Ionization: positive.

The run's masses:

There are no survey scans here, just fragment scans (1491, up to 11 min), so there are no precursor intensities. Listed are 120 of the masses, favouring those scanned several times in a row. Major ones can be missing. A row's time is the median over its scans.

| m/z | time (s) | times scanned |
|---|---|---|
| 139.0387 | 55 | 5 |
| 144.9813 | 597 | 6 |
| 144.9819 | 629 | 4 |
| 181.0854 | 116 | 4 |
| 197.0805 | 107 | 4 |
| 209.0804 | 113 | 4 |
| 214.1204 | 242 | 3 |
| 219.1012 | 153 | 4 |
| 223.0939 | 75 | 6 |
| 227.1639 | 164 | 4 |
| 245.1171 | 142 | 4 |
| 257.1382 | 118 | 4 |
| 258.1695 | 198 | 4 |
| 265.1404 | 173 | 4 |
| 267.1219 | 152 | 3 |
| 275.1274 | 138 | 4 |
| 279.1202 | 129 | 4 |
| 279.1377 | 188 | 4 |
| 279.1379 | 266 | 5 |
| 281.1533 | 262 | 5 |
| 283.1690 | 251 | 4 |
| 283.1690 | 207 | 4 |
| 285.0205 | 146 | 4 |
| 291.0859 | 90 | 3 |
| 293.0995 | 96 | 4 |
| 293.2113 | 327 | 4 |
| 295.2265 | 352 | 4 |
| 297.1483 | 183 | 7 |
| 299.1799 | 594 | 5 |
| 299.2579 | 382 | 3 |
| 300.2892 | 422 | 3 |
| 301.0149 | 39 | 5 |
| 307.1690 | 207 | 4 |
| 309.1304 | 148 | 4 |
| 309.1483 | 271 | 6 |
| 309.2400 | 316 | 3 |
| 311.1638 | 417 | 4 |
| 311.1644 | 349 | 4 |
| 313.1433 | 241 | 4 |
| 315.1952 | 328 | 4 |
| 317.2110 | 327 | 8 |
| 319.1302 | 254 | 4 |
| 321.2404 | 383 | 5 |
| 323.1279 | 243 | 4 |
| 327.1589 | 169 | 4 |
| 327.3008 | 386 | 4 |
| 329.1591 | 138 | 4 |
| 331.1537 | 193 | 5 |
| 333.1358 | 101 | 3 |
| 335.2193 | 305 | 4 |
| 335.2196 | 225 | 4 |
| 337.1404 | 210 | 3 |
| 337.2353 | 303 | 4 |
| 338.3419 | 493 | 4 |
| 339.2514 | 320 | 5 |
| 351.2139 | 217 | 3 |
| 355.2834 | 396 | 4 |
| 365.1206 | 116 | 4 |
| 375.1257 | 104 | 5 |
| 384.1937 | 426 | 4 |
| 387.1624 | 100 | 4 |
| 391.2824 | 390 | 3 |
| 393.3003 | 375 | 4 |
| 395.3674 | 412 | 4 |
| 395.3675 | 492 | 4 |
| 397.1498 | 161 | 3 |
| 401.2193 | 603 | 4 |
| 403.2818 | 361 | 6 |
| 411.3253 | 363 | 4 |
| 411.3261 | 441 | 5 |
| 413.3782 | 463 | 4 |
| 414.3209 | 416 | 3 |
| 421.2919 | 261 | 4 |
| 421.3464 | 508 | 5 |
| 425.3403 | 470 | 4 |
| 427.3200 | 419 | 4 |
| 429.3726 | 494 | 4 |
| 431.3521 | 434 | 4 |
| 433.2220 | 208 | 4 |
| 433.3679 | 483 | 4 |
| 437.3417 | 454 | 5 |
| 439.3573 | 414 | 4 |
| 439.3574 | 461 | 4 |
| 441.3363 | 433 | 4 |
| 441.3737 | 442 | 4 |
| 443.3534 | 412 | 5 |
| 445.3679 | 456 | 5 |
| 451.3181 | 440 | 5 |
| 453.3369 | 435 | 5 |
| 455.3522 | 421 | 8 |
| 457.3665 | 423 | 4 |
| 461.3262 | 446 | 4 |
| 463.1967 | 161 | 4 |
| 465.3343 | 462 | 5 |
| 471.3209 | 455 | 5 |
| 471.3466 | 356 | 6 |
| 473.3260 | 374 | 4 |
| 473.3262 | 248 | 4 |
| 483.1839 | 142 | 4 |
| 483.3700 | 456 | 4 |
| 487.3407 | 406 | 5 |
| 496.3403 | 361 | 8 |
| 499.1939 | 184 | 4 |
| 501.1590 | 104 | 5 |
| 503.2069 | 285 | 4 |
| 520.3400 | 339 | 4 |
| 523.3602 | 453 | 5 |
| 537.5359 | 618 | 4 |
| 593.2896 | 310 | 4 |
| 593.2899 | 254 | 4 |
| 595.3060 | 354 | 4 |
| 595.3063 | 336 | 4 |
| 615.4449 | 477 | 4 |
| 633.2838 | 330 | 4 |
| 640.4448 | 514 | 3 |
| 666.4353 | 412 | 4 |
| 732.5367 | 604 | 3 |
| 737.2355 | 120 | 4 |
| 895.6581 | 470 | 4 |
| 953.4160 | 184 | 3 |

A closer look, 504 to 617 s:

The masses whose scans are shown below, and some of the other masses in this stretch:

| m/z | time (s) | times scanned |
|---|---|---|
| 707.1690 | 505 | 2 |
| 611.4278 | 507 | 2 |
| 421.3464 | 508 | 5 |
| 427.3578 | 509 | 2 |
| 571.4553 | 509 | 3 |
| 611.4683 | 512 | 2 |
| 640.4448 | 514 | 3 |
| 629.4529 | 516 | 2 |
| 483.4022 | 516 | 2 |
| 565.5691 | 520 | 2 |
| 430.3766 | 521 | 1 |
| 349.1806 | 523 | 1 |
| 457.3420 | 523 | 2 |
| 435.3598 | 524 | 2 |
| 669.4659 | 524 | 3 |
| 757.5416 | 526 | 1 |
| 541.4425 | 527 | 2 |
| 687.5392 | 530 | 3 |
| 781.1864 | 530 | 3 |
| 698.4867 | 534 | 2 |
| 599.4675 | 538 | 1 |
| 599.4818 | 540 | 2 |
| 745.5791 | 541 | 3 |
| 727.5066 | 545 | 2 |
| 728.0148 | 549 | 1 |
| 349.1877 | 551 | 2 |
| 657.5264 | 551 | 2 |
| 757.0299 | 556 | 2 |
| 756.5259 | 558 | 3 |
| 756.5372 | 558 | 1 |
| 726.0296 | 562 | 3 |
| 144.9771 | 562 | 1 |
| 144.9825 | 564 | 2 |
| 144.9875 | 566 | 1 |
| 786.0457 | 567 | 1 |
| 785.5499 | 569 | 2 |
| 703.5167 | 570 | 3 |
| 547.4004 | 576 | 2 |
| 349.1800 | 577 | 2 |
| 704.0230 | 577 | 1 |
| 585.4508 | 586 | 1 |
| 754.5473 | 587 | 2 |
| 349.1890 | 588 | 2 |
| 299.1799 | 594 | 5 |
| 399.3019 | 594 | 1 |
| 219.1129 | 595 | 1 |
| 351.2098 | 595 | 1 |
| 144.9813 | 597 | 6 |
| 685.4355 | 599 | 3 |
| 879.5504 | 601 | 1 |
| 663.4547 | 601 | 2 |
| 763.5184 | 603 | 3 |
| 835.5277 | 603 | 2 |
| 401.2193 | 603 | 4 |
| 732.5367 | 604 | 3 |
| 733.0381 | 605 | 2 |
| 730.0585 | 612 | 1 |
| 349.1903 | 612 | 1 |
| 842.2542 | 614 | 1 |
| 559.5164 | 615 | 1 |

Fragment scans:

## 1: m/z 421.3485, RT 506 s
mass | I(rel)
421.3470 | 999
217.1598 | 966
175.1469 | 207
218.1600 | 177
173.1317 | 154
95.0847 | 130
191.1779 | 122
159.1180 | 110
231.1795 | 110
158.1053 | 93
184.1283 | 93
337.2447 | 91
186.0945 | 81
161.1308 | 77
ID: Ion formula probably C30H45O+. This scan alone may not settle the call.

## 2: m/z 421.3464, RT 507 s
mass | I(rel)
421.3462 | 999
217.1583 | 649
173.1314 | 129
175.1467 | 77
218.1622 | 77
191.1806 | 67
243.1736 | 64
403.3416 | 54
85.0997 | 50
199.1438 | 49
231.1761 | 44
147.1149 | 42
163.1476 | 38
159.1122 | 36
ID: Ion formula probably C30H45O+.
Chance of each structure: CC(C)C1C(O)CC2(C)CCC3(C)C(=CCC4C5(C)C=CC(=O)C(C)(C)C5CCC43C)C12 as [M+H-H2O]+ (14%); C=C1CCC2(C)CCC3(C)C(=CCC4C5(C)CCC(=O)C(C)(C)C5C=CC43C)C2C1C as [M+H]+ (7%); CC1CC=C2CC1(C1(C)CC=C3CC1(C14CC(=CCC1(C)O)C4(C)C)C3(C)C)C2(C)C as [M+H]+ (4%); none of these (75%)
Peak formulas, by exact mass: 163.1476 C12H19+; 173.1314 C13H17+; 217.1583 C15H21O+; 243.1736 C17H23O+; 421.3462 precursor

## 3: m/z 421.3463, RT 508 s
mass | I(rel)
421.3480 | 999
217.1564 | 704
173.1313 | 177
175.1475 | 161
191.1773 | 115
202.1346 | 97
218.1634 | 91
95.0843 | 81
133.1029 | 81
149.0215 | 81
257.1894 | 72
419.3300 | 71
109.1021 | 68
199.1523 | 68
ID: Ion formula probably C30H45O+.

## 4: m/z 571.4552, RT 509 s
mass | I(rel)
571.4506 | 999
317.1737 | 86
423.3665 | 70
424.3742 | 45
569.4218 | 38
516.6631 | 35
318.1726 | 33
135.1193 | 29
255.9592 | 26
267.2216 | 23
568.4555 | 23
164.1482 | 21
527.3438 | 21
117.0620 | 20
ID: Not annotated.

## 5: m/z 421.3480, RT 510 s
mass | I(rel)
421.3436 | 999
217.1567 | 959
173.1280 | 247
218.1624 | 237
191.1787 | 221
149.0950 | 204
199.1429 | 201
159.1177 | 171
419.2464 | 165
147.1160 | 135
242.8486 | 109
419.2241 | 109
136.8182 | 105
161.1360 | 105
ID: Ion formula probably C30H45O+. This scan alone may not settle the call.

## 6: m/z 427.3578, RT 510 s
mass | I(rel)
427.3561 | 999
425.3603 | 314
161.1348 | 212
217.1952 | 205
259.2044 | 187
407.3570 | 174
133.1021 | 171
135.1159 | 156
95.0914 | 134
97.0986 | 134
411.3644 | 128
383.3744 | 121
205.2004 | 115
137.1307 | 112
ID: Ion formula probably C29H47O2+.

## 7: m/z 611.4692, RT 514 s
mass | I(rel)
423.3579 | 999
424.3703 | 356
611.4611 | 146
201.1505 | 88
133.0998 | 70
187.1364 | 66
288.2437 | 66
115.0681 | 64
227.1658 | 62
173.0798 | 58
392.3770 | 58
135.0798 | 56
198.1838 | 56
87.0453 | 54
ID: Ion formula probably C39H63O5+. This scan alone may not settle the call.

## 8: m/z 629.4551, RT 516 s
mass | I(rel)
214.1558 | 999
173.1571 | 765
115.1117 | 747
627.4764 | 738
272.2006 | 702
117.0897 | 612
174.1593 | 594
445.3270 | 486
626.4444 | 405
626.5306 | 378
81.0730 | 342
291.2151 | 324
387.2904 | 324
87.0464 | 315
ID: Small ions: 174.1593 C8H20N3O+, 115.1117 C7H15O+.

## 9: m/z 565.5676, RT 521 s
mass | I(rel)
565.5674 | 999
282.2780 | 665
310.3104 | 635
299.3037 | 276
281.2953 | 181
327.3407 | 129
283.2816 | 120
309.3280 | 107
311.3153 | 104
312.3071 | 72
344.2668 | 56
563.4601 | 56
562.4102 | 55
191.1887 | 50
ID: [M+H]+ of C36H72N2O2; a weak lead is N-[2-(hexadecanoylamino)ethyl]octadecanamide, CCCCCCCCCCCCCCCCCC(=O)NCCNC(=O)CCCCCCCCCCCCCCC or something close to it. This scan alone may not settle the call.
Peak formulas, by exact mass: 281.2953 C18H37N2+; 282.2780 C18H36NO+; 310.3104 C20H40NO+; 565.5674 precursor

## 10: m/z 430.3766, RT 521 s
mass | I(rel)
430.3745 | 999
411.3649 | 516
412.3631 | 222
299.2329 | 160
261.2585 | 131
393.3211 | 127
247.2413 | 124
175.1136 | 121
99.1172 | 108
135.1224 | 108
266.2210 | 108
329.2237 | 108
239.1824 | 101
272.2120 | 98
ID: Small ions: 99.1172 C7H15+.

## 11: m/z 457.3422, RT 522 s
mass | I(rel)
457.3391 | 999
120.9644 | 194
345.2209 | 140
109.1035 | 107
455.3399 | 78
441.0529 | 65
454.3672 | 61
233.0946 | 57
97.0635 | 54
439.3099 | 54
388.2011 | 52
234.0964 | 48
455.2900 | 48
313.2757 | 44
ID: Ion formula probably C24H51NaO4P+.

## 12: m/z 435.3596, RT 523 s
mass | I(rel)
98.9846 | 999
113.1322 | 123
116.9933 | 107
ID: [M+H]+ of C24H51O4P; best candidate, uncertain: Tris(2-ethylhexyl)phosphate, CCCCC(CC)COP(=O)(OCC(CC)CCCC)OCC(CC)CCCC. Likely class: Organic phosphoric acids and derivatives.
Chance of each structure for C24H51O4P [M+H]+: Tris(2-ethylhexyl)phosphate, CCCCC(CC)COP(=O)(OCC(CC)CCCC)OCC(CC)CCCC (66%); dodecyl dihexyl phosphate, CCCCCCCCCCCCOP(=O)(OCCCCCC)OCCCCCC (5%); none of these (29%)
Peak formulas, by exact mass: 98.9846 H4O4P+; 113.1322 C8H17+

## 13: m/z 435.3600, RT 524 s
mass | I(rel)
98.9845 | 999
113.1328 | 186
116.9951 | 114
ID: [M+H]+ of C24H51O4P; best candidate, uncertain: Tris(2-ethylhexyl)phosphate, CCCCC(CC)COP(=O)(OCC(CC)CCCC)OCC(CC)CCCC. Likely class: Organic phosphoric acids and derivatives.
Chance of each structure for C24H51O4P [M+H]+: Tris(2-ethylhexyl)phosphate, CCCCC(CC)COP(=O)(OCC(CC)CCCC)OCC(CC)CCCC (65%); didodecyl hydrogen phosphate, CCCCCCCCCCCCOP(=O)(O)OCCCCCCCCCCCC (5%); trioctyl phosphate, CCCCCCCCOP(=O)(OCCCCCCCC)OCCCCCCCC (3%); none of these (27%)
Peak formulas, by exact mass: 98.9845 H4O4P+; 113.1328 C8H17+

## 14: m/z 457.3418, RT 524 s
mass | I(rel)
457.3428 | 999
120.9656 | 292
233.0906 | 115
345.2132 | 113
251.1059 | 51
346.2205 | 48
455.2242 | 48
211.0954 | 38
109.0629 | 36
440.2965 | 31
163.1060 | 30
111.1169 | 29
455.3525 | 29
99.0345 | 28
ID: Elutes with scan 12, and the two masses fit one molecule, C24H51O4P, as [M+H]+ there and [M+Na]+ here. The ion is then C24H51NaO4P+.

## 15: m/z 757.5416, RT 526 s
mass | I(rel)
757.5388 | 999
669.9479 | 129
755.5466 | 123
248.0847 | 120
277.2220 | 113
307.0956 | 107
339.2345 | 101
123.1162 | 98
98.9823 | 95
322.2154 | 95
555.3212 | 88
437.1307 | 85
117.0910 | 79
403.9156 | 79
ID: Ion formula probably C40H78NaO11+. Another ion of the same compound would help confirm this.

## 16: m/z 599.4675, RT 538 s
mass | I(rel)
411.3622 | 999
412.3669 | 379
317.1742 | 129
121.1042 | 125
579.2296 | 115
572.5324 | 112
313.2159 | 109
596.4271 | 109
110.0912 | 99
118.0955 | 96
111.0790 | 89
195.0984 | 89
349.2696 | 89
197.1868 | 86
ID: Composition C38H63O5+; not identified further. This scan alone may not settle the call.
Peak formulas, by exact mass: 313.2159 C21H29O2+; 317.1742 C19H25O4+; 411.3622 C29H47O+

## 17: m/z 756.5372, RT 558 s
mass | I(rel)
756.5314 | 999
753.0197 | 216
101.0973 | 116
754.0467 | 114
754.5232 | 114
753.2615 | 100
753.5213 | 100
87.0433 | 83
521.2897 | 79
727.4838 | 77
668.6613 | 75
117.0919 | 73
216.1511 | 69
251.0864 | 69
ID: Small ions: 87.0433 C4H7O2+.

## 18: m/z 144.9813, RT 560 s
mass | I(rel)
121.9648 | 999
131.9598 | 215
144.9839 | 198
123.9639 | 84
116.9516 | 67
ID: Reads as inorganic or metal-containing ion.

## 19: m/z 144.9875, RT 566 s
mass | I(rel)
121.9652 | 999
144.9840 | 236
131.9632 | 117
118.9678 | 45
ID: Reads as inorganic or metal-containing ion. This scan alone may not settle the call.

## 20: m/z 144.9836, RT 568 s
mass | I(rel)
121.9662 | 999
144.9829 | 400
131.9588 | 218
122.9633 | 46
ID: Ion formula probably C5H2N2NaS+. This scan alone may not settle the call. Some main peaks are unassigned, so the spectrum may be mixed.

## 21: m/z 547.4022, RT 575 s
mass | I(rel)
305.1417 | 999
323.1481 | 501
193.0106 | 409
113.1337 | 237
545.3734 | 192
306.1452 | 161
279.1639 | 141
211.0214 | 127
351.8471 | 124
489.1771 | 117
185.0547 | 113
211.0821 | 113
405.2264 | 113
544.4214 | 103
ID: Composition C33H55O6+; not identified further. This scan alone may not settle the call. Some main peaks are unassigned, so the spectrum may be mixed.

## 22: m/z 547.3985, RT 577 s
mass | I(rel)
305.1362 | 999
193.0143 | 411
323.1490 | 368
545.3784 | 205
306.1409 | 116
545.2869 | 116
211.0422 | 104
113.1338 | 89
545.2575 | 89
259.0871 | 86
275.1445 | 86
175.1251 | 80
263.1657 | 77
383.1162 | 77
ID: C33H55O6+; most likely C33H54O6 as [M+H]+. No structure assigned.

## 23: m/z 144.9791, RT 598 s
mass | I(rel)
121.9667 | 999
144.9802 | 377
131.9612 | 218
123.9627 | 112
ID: Reads as inorganic or metal-containing ion. This scan alone may not settle the call.

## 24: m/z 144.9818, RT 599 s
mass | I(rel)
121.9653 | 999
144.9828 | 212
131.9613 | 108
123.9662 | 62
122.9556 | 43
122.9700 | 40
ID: Reads as inorganic or metal-containing ion.

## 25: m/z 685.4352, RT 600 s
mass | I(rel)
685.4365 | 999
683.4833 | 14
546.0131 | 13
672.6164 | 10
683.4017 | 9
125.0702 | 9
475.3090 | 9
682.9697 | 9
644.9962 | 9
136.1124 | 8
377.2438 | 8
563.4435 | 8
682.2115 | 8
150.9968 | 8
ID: Composition C42H63NaO4P+; not identified further. Another ion of the same compound would help confirm this.

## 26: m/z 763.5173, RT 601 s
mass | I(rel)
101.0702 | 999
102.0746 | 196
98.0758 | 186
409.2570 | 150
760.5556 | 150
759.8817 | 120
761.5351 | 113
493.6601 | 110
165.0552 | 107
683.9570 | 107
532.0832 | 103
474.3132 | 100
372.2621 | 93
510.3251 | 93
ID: Small ions: 101.0702 C4H9N2O+.

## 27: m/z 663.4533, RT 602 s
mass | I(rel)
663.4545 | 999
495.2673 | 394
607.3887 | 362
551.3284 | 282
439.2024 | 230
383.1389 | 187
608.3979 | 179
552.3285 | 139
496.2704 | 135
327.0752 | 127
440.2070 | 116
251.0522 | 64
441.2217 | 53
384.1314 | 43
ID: Likely Tris(2,4-di-tert-butylphenyl)phosphate, CC(C)(C)c1ccc(OP(=O)(Oc2ccc(C(C)(C)C)cc2C(C)(C)C)Oc2ccc(C(C)(C)C)cc2C(C)(C)C)c(C(C)(C)C)c1 (C42H63O4P, [M+H]+). Likely class: Organic phosphoric acids and derivatives.
Chance of each structure for C42H63O4P [M+H]+: Tris(2,4-di-tert-butylphenyl)phosphate, CC(C)(C)c1ccc(OP(=O)(Oc2ccc(C(C)(C)C)cc2C(C)(C)C)Oc2ccc(C(C)(C)C)cc2C(C)(C)C)c(C(C)(C)C)c1 (80%); none of these (20%)
Peak formulas, by exact mass: 383.1389 C22H24O4P+; 439.2024 C26H32O4P+; 495.2673 C30H40O4P+; 551.3284 C34H48O4P+; 607.3887 C38H56O4P+; 608.3979 C38H57O4P+•; 663.4545 precursor

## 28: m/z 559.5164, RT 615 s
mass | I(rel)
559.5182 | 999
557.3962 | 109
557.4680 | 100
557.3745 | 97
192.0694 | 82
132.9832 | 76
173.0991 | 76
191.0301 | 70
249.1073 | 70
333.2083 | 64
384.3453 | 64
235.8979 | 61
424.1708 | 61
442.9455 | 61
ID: Ion formula probably C34H68N2NaO2+. Another ion of the same compound would help confirm this.

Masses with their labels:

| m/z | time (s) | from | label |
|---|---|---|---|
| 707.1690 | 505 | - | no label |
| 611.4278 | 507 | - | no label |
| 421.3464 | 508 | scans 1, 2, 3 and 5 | tentatively C30H45O+ |
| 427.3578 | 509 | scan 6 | tentatively C29H47O2+ |
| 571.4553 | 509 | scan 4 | no label |
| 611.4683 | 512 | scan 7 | tentatively C39H63O5+ |
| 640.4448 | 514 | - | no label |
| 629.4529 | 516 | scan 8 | no label |
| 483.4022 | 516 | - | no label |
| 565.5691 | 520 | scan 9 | tentatively N-[2-(hexadecanoylamino)ethyl]octadecanamide or an isomer, C36H72N2O2 [M+H]+, usually a lab contaminant |
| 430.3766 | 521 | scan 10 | no label |
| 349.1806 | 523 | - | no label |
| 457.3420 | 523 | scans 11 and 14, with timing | probably [M+Na]+ of the molecule that gives 435.3598 (tentatively Tris(2-ethylhexyl)phosphate), usually a lab contaminant |
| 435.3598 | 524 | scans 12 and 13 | tentatively Tris(2-ethylhexyl)phosphate, C24H51O4P [M+H]+, usually a lab contaminant |
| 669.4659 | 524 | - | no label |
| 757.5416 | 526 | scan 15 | tentatively C40H78NaO11+ |
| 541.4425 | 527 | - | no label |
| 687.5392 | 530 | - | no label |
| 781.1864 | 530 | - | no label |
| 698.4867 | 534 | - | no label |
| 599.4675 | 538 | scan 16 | probably C38H63O5+ |
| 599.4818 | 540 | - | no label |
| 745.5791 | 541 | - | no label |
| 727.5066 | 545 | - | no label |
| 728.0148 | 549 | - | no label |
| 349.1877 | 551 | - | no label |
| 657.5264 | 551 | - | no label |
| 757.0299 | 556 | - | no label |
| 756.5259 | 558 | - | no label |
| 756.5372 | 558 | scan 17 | no label |
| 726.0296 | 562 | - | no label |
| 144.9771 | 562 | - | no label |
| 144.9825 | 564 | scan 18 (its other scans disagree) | probably an inorganic or metal-containing ion |
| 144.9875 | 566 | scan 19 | probably an inorganic or metal-containing ion |
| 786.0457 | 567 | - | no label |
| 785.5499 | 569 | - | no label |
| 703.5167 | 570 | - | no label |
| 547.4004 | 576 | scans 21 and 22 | probably C33H54O6 [M+H]+ |
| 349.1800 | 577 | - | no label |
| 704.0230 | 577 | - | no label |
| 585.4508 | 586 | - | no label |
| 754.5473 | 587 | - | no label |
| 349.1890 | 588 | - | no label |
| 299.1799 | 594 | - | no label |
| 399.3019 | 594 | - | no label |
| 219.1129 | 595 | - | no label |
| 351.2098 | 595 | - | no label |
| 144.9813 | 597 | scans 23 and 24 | probably an inorganic or metal-containing ion |
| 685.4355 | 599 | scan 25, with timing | probably [M+Na]+ of the molecule that gives 663.4547 (likely Tris(2,4-di-tert-butylphenyl)phosphate), usually a lab contaminant |
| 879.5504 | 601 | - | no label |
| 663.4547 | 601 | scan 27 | likely Tris(2,4-di-tert-butylphenyl)phosphate, C42H63O4P [M+H]+, usually a lab contaminant |
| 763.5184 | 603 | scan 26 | no label |
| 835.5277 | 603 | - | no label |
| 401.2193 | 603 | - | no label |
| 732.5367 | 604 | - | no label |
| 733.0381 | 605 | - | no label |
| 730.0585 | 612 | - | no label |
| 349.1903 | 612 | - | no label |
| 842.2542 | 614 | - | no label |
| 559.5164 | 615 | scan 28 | tentatively C34H68N2NaO2+ |

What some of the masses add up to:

- At 524 s, 2 masses probably come from one molecule, tentatively Tris(2-ethylhexyl)phosphate (C24H51O4P), usually a lab contaminant: 435.3598 [M+H]+ and 457.3420 [M+Na]+.
- At 601 s, 2 masses probably come from one molecule, likely Tris(2,4-di-tert-butylphenyl)phosphate (C42H63O4P), usually a lab contaminant: 663.4547 [M+H]+ and 685.4355 [M+Na]+.